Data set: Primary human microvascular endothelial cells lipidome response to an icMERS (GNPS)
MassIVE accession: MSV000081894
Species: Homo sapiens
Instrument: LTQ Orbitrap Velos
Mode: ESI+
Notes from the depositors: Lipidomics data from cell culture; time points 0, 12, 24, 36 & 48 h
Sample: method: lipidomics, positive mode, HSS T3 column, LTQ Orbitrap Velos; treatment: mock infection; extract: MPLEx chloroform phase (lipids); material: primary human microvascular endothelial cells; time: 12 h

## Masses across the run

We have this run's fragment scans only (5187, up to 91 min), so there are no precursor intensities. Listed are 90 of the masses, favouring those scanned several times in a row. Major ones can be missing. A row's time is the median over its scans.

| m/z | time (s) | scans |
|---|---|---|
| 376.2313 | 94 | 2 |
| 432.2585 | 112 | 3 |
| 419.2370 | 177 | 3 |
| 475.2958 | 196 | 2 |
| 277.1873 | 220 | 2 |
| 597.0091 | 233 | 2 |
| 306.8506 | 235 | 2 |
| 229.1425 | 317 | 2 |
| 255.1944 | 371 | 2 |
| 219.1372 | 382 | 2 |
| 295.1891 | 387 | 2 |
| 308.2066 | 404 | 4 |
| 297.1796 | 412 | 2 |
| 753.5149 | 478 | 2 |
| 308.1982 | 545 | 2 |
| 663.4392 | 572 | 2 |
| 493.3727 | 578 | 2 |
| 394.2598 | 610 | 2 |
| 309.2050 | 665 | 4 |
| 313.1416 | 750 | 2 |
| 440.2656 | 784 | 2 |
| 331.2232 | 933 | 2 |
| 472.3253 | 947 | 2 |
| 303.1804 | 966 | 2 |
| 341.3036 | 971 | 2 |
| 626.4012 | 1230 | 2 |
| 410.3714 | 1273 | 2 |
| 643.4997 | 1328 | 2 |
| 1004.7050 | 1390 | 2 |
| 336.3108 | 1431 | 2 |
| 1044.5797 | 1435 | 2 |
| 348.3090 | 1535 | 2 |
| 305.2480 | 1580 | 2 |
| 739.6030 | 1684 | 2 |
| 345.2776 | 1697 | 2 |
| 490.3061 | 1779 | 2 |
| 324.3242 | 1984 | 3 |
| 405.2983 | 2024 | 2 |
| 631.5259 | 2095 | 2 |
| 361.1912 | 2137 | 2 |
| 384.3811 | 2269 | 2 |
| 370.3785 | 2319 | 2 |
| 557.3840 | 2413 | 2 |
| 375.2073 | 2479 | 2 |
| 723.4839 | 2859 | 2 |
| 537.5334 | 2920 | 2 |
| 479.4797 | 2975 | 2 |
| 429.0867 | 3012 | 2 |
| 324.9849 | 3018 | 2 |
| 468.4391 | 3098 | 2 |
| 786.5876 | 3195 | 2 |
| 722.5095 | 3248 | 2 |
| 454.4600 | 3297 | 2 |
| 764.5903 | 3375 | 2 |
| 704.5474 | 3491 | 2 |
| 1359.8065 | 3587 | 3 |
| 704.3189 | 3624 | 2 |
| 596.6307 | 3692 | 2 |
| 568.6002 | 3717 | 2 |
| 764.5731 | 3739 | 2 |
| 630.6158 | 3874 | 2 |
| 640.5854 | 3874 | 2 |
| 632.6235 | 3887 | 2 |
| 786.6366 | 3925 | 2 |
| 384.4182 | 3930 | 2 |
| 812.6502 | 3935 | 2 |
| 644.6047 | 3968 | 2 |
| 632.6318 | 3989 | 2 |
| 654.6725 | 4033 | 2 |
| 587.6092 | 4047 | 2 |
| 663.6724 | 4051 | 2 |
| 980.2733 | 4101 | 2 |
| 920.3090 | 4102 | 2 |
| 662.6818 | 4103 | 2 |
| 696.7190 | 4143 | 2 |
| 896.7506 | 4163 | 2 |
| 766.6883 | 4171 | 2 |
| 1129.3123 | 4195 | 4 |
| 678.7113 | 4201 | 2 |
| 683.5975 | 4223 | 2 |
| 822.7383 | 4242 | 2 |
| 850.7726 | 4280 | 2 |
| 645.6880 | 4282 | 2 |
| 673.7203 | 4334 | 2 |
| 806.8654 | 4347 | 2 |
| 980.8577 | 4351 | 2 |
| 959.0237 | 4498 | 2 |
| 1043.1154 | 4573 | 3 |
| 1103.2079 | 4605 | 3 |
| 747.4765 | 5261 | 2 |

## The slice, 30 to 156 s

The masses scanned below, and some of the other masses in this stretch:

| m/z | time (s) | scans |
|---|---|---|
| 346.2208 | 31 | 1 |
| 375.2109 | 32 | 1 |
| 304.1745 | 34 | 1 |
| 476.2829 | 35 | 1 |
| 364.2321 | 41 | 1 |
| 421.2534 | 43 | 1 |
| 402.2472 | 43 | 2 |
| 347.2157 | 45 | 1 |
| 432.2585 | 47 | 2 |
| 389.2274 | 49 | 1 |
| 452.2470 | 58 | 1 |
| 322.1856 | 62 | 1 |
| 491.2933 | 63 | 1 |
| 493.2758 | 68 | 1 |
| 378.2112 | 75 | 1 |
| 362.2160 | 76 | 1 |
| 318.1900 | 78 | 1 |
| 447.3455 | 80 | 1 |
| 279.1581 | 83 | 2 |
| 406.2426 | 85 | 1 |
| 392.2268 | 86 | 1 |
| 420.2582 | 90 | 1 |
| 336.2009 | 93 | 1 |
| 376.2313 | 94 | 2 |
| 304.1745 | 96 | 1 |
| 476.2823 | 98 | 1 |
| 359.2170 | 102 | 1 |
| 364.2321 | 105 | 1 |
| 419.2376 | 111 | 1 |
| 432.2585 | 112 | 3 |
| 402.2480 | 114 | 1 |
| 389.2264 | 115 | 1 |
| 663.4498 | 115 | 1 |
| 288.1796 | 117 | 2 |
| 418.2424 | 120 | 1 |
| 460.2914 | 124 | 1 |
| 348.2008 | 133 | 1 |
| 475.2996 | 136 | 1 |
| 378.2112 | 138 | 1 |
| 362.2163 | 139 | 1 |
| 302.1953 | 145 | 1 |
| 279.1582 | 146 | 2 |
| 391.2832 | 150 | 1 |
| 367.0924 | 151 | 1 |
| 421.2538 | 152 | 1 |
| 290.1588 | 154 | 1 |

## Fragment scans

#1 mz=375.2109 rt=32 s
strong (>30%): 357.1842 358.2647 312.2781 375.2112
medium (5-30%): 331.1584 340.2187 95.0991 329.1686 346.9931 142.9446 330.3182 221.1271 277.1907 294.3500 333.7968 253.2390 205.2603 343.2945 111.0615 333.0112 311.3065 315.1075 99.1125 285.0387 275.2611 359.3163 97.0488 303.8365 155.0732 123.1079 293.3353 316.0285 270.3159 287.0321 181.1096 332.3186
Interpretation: Precursor loses C2H6O to 329.1686.

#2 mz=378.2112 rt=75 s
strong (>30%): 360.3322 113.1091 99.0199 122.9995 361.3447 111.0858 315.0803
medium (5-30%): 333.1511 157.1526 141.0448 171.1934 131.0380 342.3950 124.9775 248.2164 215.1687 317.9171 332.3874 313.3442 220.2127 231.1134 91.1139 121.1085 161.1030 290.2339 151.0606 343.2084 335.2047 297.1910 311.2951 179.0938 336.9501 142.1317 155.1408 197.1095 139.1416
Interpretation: Precursor loses HNCO to 335.2047. Low-mass fragments fit 141.0448 C9H5N2+.

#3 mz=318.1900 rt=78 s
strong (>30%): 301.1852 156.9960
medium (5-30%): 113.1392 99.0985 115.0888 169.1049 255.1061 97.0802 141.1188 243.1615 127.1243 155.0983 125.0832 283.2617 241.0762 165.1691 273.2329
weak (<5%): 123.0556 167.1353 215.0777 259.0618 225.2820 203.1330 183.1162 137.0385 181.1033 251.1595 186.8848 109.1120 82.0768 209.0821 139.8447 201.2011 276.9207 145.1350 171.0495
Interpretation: Tentative composition C15H28NO6+. This scan alone may not settle the call. Much of the strong signal is not assigned to this ion.

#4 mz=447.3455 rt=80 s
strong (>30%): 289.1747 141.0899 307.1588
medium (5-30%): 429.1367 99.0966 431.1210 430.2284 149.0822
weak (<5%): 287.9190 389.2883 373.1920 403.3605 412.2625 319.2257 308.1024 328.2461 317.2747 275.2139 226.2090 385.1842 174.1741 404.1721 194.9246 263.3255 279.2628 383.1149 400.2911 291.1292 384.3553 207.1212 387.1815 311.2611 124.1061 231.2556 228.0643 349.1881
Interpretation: Tentative composition C28H47O4+. Much of the strong signal is not assigned to this ion.

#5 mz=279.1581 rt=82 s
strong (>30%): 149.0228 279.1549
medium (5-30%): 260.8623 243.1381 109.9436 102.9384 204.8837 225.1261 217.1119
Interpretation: Ion C16H23O4+, likely [M+H]+ of C16H22O4; structure open. Confidence 0.96. Likely class: Benzene and substituted derivatives.
Possible structures for C16H22O4 [M+H]+ (probability): Octyl hydrogen phthalate, CCCCCCCCOC(=O)c1ccccc1C(=O)O, p=0.26; Diisobutyl phthalate, CC(C)COC(=O)c1ccccc1C(=O)OCC(C)C, p=0.06; Dibutyl phthalate, CCCCOC(=O)c1ccccc1C(=O)OCCCC, p=0.04; not listed, p=0.64
Fragment ions: 149.0228 C8H5O3+; 225.1261 C16H17O+; 243.1381 C16H19O2+; 279.1549 C16H23O4+ precursor

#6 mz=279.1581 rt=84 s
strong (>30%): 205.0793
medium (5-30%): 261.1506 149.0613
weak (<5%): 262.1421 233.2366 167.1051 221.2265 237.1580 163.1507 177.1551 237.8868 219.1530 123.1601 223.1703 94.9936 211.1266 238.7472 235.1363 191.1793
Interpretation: Tentative composition C16H23O4+. Much of the strong signal is not assigned to this ion.

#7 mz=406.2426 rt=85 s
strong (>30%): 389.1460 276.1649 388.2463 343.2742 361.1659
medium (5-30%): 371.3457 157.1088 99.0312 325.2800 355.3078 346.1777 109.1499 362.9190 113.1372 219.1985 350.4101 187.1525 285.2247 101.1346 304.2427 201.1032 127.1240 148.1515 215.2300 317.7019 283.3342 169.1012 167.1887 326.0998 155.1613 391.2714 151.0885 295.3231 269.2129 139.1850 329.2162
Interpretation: Low-mass fragments fit 169.1012 C13H13+.

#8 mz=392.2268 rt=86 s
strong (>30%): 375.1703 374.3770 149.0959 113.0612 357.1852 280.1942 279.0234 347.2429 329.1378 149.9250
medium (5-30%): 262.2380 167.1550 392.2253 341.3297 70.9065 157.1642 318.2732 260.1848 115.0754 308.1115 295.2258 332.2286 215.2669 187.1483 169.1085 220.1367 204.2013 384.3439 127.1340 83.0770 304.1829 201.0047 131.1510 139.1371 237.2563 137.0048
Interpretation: Precursor loses C5H8O4 to 260.1848. Low-mass fragments fit 149.0959 C10H13O+, 115.0754 C6H11O2+.

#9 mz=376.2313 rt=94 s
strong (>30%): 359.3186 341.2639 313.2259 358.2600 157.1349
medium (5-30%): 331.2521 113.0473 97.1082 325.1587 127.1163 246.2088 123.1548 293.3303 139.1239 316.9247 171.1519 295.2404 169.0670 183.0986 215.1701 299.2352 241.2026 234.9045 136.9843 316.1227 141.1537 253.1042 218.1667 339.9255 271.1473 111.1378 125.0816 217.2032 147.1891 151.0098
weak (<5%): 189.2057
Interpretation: Tentative composition C18H34NO7+. This scan alone may not settle the call. Much of the strong signal is not assigned to this ion.

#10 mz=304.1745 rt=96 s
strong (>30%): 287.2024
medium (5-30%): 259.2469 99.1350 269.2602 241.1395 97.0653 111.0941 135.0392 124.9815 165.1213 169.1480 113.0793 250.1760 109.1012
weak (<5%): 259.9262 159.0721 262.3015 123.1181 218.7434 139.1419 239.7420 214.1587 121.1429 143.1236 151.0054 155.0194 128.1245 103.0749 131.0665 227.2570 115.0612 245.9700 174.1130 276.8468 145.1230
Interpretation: Low-mass fragments fit 109.1012 C8H13+, 97.0653 C6H9O+.

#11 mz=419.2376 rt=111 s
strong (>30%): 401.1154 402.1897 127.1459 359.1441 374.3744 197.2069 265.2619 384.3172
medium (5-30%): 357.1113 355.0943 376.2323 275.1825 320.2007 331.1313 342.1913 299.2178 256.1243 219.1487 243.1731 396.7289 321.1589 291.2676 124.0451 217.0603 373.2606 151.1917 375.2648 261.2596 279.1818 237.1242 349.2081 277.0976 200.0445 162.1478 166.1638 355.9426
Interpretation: Precursor loses HNCO to 376.2323. Low-mass fragments fit 162.1478 C8H20NO2+.

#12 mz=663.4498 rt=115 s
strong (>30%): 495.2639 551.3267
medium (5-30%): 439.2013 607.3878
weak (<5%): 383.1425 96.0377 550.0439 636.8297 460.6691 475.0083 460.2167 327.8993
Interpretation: [M+H]+ of Tris(2,4-di-tert-butylphenyl)phosphate (C42H63O4P); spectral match. CC(C)(C)c1ccc(OP(=O)(Oc2ccc(C(C)(C)C)cc2C(C)(C)C)Oc2ccc(C(C)(C)C)cc2C(C)(C)C)c(C(C)(C)C)c1 No standard was run, so an isomer is possible. Compound class: Organic acids and derivatives / Organic phosphoric acids and derivatives.
Fragment ions: 439.2013 C26H32O4P+; 495.2639 C30H40O4P+; 551.3267 C34H48O4P+; 607.3878 C38H56O4P+

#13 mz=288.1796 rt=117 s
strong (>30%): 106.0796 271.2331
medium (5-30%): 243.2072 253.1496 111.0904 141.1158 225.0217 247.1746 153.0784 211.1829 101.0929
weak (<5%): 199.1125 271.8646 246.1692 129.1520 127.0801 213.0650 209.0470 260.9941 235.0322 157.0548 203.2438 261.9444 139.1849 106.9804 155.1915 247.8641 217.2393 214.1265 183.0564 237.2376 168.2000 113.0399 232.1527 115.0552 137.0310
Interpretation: Tentative composition C14H26NO5+. This scan alone may not settle the call. Much of the strong signal is not assigned to this ion.

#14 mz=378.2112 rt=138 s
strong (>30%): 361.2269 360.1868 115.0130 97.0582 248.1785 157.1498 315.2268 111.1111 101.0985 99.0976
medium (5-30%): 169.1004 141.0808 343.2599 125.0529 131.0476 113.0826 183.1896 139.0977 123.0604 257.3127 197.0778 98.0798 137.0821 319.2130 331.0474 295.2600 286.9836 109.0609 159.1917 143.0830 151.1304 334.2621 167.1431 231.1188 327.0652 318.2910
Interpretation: Low-mass fragments fit 169.1004 C13H13+, 167.1431 C11H19O+.

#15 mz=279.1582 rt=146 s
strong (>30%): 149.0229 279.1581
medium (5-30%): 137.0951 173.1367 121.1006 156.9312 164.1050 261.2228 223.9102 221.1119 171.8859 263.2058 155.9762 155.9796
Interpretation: Ion C16H23O4+, likely [M+H]+ of C16H22O4; structure open. Confidence 0.93. Likely class: Benzene and substituted derivatives.
Possible structures for C16H22O4 [M+H]+ (probability): Dibutyl phthalate, CCCCOC(=O)c1ccccc1C(=O)OCCCC, p=0.18; Octyl hydrogen phthalate, CCCCCCCCOC(=O)c1ccccc1C(=O)O, p=0.03; Diisobutyl phthalate, CC(C)COC(=O)c1ccccc1C(=O)OCC(C)C, p=0.03; not listed, p=0.76
Fragment ions: 121.1006 C9H13+; 137.0951 C9H13O+; 149.0229 C8H5O3+; 279.1581 C16H23O4+ precursor

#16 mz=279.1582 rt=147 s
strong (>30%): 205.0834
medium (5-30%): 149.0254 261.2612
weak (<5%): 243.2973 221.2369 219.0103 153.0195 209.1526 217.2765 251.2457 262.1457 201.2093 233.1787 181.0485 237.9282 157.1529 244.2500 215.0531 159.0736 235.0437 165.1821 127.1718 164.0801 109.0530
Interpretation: Ion C16H23O4+, likely [M+H]+ of C16H22O4; structure open. Much of the strong signal is not assigned to this ion.

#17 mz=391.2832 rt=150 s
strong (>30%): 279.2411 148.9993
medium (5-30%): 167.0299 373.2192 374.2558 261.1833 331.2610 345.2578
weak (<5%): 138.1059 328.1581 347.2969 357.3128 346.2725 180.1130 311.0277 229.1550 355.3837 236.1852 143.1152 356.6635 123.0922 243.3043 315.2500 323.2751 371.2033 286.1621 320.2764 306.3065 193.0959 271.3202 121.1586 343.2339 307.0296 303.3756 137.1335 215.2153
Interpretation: Tentative composition C24H39O4+. This scan alone may not settle the call. Much of the strong signal is not assigned to this ion.

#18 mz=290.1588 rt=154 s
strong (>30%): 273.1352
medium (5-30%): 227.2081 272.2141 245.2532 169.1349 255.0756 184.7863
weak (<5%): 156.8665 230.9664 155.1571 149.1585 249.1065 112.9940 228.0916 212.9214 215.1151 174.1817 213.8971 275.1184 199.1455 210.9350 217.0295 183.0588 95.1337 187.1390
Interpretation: Tentative composition C13H24NO6+. This scan alone may not settle the call.

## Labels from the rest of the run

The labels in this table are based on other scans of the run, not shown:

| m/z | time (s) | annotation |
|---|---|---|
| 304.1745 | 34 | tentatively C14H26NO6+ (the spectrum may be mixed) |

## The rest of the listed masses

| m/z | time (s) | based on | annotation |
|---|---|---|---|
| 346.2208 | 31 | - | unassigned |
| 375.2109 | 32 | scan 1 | unassigned |
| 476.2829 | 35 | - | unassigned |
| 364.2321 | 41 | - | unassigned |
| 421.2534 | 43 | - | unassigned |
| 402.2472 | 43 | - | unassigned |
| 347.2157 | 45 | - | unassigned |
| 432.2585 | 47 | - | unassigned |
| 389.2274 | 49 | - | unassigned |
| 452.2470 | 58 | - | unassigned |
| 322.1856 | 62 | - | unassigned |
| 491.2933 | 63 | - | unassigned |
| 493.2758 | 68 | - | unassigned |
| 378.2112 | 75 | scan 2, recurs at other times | unassigned (perhaps background, or a peak's tail) |
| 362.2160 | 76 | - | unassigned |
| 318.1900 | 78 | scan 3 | tentatively C15H28NO6+ (the spectrum may be mixed) |
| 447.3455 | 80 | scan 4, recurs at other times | tentatively C28H47O4+ (the spectrum may be mixed) (perhaps background, or a peak's tail) |
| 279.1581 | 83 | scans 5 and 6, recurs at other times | probably C16H22O4 [M+H]+ (perhaps background, or a peak's tail) |
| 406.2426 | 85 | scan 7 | unassigned |
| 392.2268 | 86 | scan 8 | unassigned |
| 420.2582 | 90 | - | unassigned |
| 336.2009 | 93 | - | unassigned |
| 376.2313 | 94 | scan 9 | tentatively C18H34NO7+ (the spectrum may be mixed) |
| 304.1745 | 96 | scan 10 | unassigned |
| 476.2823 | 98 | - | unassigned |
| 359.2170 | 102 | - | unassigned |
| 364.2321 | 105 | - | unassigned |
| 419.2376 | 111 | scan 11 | unassigned |
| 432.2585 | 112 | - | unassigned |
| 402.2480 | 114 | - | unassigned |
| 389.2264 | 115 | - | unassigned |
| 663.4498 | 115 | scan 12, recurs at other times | putatively Tris(2,4-di-tert-butylphenyl)phosphate, C42H63O4P [M+H]+, usually a lab contaminant (perhaps background, or a peak's tail) |
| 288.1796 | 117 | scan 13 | tentatively C14H26NO5+ (the spectrum may be mixed) |
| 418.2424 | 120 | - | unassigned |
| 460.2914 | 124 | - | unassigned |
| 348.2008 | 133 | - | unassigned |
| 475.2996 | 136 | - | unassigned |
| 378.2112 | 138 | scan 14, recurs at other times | unassigned (perhaps background, or a peak's tail) |
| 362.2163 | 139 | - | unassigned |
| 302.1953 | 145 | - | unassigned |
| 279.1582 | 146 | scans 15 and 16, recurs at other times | probably C16H22O4 [M+H]+ (perhaps background, or a peak's tail) |
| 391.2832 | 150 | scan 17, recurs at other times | tentatively C24H39O4+ (the spectrum may be mixed) (perhaps background, or a peak's tail) |
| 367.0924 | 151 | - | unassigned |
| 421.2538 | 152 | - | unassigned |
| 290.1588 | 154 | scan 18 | tentatively C13H24NO6+ |